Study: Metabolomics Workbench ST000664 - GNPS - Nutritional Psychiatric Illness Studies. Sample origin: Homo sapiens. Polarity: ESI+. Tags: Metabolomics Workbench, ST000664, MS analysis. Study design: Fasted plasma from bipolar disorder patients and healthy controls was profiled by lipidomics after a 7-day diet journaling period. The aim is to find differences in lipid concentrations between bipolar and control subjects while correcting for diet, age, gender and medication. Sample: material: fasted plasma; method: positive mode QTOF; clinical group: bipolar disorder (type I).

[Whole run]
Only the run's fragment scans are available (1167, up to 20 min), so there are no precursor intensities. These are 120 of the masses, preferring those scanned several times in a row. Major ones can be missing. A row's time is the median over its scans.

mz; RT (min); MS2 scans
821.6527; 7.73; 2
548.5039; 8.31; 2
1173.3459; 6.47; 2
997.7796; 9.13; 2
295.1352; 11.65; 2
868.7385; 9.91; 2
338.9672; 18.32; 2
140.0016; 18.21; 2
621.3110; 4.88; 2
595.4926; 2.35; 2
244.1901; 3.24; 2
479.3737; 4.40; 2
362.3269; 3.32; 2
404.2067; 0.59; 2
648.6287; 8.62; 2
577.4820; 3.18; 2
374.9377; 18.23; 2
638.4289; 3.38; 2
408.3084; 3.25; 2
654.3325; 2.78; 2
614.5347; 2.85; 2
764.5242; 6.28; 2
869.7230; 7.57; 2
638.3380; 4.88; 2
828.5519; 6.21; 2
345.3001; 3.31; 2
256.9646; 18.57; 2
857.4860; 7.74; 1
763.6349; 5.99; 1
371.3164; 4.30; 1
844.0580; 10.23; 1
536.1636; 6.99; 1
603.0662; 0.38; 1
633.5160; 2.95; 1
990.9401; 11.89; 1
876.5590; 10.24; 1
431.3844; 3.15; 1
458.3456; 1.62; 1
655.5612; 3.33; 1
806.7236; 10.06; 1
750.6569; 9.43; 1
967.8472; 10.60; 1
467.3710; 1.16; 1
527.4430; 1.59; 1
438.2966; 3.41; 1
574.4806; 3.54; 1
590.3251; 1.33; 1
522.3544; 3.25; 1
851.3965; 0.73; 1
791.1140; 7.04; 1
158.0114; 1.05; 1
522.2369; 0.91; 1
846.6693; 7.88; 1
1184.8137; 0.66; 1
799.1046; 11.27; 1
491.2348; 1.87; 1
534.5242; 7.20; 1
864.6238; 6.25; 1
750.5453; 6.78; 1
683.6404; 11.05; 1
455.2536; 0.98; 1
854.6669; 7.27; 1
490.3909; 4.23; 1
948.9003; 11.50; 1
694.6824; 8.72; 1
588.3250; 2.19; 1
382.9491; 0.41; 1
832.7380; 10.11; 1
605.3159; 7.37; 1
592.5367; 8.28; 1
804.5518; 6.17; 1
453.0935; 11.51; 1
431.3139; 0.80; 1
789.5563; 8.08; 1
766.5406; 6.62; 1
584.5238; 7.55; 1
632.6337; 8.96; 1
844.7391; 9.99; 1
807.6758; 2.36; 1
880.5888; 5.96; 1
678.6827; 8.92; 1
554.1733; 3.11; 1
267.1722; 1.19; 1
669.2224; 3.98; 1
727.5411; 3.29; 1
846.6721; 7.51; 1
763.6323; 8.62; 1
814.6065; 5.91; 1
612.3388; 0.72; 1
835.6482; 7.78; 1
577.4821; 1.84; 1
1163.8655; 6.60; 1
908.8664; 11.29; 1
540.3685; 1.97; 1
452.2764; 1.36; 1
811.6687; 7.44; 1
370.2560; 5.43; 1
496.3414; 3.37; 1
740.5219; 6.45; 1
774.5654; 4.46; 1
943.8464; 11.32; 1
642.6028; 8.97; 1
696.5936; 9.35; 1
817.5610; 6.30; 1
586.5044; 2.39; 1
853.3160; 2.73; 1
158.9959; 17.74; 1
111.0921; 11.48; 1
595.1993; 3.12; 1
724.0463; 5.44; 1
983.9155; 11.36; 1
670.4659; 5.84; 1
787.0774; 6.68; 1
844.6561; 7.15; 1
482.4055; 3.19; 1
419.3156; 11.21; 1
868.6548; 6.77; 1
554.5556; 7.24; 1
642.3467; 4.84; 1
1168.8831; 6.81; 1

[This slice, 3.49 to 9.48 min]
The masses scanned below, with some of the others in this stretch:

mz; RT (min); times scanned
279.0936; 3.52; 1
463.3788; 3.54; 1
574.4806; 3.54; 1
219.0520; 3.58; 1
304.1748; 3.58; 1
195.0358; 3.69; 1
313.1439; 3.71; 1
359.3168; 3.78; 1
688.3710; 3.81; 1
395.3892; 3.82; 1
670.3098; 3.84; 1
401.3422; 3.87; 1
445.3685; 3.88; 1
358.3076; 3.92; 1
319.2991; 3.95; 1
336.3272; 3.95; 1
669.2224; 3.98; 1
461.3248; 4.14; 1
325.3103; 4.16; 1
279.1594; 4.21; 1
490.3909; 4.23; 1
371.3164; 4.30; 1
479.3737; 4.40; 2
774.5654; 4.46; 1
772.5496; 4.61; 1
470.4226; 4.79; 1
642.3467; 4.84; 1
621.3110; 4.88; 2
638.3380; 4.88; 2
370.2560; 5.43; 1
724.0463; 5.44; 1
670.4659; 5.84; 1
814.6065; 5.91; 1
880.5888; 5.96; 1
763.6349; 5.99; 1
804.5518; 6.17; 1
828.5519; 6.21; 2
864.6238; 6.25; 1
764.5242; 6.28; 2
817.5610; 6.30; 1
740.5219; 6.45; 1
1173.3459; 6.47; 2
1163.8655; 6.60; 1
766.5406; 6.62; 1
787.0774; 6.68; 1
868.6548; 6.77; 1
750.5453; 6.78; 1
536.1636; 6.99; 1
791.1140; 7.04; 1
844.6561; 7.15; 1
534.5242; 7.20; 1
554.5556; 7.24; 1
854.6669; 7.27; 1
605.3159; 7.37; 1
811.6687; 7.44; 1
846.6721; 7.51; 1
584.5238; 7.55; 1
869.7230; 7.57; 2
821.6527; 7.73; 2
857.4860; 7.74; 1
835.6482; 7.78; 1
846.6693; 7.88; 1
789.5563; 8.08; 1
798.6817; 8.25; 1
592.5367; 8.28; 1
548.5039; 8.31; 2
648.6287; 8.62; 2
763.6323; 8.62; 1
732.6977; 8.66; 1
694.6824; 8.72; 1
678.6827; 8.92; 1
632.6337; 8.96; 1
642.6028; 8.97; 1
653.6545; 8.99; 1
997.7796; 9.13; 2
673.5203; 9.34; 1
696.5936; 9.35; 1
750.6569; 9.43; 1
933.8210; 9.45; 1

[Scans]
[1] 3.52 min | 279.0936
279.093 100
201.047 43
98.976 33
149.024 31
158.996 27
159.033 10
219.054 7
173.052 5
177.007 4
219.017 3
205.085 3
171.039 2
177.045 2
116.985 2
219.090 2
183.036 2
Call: [M+H]+ of C18H15OP: Triphenylphosphine oxide, O=P(c1ccccc1)(c1ccccc1)c1ccccc1, or an isomer much like it.

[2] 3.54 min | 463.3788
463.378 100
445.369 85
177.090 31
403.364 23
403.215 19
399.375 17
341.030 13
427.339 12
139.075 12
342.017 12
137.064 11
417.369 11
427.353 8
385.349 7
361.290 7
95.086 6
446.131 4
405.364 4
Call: The ion is C29H51O4+. This scan alone may not settle the call.

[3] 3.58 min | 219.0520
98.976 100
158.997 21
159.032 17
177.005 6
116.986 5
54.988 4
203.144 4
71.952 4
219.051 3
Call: Reads as metal adduct ion. (p = 0.60)

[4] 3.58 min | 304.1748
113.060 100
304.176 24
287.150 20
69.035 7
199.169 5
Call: Likely C=C(C)C(=O)OCCOCCOCCOC(=O)C(=C)C (C14H22O6, [M+NH4]+). (p = 0.79). Class: Carboxylic acids and derivatives.
Candidates for C14H22O6 [M+NH4]+, with the chance of each: C=C(C)C(=O)OCCOCCOCCOC(=O)C(=C)C (0.79) | not listed (0.21)
Fragment ions: 304.176 = precursor | 287.150 = C14H23O6+ (NH3 lost) | 199.169 = C12H23O2+ | 113.060 = C6H9O2+ from *CCOC(=O)C(=C)C

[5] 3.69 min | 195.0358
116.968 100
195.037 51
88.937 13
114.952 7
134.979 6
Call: Reads as inorganic or metal-containing ion. (p = 0.80)

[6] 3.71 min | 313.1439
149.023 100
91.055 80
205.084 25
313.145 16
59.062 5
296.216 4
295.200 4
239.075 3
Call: The ion is C19H21O4+. This scan alone may not settle the call.

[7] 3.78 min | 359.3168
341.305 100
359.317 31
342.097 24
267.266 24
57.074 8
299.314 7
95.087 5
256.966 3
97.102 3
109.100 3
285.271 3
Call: Tentatively the lipid MG 18:0 (C21H42O4, [M+H]+). This scan alone may not settle the call. (p = 0.60).
Fragment ions: 359.317 = precursor | 341.305 = C21H41O3+ (H2O lost)

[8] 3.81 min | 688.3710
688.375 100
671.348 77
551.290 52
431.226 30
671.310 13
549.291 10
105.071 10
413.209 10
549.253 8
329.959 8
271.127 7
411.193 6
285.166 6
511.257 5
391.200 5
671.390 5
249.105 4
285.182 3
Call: Mass differences fit NH3 to 671.348. By mass alone: 105.071 C8H9+. Formula: undetermined. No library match.

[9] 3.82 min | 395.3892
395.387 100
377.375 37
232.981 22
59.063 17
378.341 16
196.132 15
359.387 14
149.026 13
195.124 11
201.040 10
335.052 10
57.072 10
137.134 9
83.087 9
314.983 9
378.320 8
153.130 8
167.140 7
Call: Best ion formula, uncertain: C26H51O2+. This scan alone may not settle the call.

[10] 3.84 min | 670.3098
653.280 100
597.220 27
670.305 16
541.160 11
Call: Ranked ion formulas (unconfirmed): C32H48NO14+ 0.30. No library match.

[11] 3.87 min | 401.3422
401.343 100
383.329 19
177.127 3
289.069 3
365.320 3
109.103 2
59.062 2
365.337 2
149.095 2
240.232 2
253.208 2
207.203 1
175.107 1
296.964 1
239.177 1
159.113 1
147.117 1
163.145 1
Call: The ion is C27H45O2+.

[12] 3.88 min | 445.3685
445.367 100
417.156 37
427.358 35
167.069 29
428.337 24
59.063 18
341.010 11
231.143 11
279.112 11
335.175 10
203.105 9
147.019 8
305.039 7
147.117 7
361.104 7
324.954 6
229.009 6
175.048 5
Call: Best ion formula, uncertain: C29H49O3+.

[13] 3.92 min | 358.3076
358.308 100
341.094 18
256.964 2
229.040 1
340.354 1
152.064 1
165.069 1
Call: The ion is C22H41NNaO+. This ion alone may not settle the call.

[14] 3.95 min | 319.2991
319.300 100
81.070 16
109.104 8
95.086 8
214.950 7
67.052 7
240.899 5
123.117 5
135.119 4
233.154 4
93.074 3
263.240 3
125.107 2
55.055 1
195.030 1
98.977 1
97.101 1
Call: Best ion formula, uncertain: C22H39O+. This scan alone may not settle the call.

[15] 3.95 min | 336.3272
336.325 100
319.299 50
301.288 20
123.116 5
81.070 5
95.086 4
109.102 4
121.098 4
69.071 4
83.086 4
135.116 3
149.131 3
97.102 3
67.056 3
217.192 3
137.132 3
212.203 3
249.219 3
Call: The ion is C22H42NO+. This scan alone may not settle the call. (p = 0.98).
Fragment ions: 336.325 = precursor | 319.299 = C22H39O+ (NH3 lost) | 137.132 = C10H17+ | 135.116 = C10H15+ | 109.102 = C8H13+ | 97.102 = C7H13+ | 95.086 = C7H11+ | 83.086 = C6H11+ | 81.070 = C6H9+

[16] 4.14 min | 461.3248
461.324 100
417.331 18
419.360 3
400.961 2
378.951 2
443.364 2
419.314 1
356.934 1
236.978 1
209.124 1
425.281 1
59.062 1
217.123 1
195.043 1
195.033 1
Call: The ion is C26H46NaO5+. This ion alone may not settle the call.

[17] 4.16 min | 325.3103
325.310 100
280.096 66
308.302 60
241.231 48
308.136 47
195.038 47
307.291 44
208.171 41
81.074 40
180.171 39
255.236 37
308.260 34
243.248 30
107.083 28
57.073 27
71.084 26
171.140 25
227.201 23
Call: The ion is C21H41O2+. This scan alone may not settle the call.

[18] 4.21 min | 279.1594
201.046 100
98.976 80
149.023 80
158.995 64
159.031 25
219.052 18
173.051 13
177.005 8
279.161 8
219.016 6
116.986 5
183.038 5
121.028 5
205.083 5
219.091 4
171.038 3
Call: Best ion formula, uncertain: C16H23O4+. May be an in-source fragment. Much of the strong signal is not assigned to this ion.

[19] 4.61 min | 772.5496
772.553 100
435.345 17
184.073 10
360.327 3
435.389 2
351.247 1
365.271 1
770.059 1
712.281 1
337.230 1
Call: Best ion formula, uncertain: C42H79NO9P+.

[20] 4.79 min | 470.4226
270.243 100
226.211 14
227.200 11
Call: Best ion formula, uncertain: C28H56NO4+. (p = 0.55).
Candidates for C28H55NO4 [M+H]+, with the chance of each: 2-[dodecanoyl(2-hydroxyethyl)amino]ethyl dodecanoate, CCCCCCCCCCCC(=O)OCCN(CCO)C(=O)CCCCCCCCCCC (0.36) | not listed (0.64)
Fragment ions: 270.243 = C16H32NO2+ | 227.200 = C14H27O2+

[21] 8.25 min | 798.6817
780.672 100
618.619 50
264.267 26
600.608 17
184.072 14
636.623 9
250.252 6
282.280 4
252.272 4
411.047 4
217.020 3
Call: Likely formula C47H91NO8 ([M+H]+, ion C47H92NO8+). (p = 0.99). Class: Sphingolipids.
Fragment ions: 780.672 = C47H90NO7+ (H2O lost) | 618.619 = C41H80NO2+ | 600.608 = C41H78NO+ | 282.280 = C18H36NO+

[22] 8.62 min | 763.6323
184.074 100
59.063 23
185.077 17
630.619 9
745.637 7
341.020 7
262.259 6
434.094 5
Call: Likely formula C42H87N2O7P ([M+H]+, ion C42H88N2O7P+). (p = 0.72).
Fragment ions: 184.074 = C5H15NO4P+

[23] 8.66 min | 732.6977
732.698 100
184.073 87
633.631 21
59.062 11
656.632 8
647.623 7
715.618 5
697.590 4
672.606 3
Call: Ranked ion formulas (unconfirmed): C49H91NNaO+ 0.29. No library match.

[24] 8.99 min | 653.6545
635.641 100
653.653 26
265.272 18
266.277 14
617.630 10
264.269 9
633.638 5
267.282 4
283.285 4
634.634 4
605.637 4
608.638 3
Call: Best ion formula, uncertain: C41H85N2O3+. This ion alone may not settle the call.

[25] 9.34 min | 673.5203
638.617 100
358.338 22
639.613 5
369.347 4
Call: Reads as inorganic or metal-containing ion. (p = 0.80)

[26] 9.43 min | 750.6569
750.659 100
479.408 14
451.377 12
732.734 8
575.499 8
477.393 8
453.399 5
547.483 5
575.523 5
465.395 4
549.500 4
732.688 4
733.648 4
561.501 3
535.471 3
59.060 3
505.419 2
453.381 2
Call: Best ion formula, uncertain: C46H88NO6+. (p = 0.83). Class: Glycerolipids.
Fragment ions: 750.659 = precursor | 575.523 = C34H71O6+ | 535.471 = C34H63O4+ | 479.408 = C30H55O4+ | 477.393 = C30H53O4+ | 465.395 = C29H53O4+ | 451.377 = C28H51O4+

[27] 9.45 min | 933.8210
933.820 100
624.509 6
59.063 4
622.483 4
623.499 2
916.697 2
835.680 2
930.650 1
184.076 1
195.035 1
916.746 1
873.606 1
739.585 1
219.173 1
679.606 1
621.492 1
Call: Best ion formula, uncertain: C57H109N2O7+. This ion alone may not settle the call.

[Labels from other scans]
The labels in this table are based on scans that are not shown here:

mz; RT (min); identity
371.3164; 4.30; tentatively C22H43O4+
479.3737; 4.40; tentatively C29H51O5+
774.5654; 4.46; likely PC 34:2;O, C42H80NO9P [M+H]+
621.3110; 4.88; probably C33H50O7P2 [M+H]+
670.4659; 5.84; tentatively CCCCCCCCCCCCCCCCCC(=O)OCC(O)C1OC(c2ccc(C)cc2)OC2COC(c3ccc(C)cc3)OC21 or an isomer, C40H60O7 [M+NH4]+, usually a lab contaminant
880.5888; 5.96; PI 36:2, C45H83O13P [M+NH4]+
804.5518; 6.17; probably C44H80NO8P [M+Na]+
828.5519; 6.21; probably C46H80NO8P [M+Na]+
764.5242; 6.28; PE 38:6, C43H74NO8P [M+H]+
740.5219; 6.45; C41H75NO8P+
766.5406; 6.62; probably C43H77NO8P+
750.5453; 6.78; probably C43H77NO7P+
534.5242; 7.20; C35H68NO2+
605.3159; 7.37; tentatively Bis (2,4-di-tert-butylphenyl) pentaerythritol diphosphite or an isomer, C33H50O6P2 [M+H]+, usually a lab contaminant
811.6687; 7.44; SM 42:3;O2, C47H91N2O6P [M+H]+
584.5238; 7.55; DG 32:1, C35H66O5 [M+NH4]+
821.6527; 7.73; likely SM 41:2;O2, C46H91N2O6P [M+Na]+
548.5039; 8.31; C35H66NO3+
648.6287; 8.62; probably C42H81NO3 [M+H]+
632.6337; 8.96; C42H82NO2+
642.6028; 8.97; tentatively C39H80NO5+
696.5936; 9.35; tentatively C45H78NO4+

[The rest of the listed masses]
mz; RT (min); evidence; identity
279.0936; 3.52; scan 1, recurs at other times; likely Triphenylphosphine oxide or an isomer, C18H15OP [M+H]+, usually a lab contaminant (perhaps background, or a peak's tail)
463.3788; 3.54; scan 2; probably C29H51O4+
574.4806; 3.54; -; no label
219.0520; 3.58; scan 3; probably a metal adduct ion
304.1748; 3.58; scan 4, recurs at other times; likely C=C(C)C(=O)OCCOCCOCCOC(=O)C(=C)C, C14H22O6 [M+NH4]+, usually a lab contaminant (perhaps background, or a peak's tail)
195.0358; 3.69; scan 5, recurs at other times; probably an inorganic or metal-containing ion (perhaps background, or a peak's tail)
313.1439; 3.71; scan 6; probably C19H21O4+
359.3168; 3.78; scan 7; tentatively MG 18:0, C21H42O4 [M+H]+
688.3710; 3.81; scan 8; no label
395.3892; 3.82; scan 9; tentatively C26H51O2+
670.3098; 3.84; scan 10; no label
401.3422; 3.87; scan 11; probably C27H45O2+
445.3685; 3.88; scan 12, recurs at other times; tentatively C29H49O3+ (perhaps background, or a peak's tail)
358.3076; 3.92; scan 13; probably C22H41NNaO+
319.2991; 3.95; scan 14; tentatively C22H39O+
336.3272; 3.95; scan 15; probably C22H42NO+
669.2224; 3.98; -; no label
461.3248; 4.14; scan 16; probably C26H46NaO5+
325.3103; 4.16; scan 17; probably C21H41O2+
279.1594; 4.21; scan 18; tentatively C16H23O4+ (the spectrum may be mixed)
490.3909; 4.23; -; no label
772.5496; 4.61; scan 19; tentatively C42H79NO9P+
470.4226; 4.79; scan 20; tentatively C28H56NO4+
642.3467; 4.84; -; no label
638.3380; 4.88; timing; probably [M+NH4]+ of the molecule that gives 621.3110 (C33H50O7P2)
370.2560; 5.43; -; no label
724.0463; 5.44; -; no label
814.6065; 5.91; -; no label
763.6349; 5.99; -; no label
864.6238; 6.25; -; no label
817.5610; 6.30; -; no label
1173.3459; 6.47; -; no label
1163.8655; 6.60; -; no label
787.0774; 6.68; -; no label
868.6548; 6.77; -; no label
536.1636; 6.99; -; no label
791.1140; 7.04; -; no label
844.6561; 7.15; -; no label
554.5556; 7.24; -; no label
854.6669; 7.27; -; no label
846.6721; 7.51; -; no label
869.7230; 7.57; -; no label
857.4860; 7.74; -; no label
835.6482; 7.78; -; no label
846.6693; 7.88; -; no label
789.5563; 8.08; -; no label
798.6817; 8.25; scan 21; probably C47H91NO8 [M+H]+
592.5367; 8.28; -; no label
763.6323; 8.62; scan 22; probably C42H87N2O7P [M+H]+
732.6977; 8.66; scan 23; no label
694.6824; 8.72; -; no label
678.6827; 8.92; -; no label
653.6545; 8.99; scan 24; tentatively C41H85N2O3+
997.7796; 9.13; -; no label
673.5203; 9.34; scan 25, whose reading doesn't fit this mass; no label
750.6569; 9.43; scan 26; tentatively C46H88NO6+
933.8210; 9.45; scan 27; tentatively C57H109N2O7+

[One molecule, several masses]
- At 4.88 min, 2 masses probably come from one molecule, C33H50O7P2: 621.3110 [M+H]+ and 638.3380 [M+NH4]+.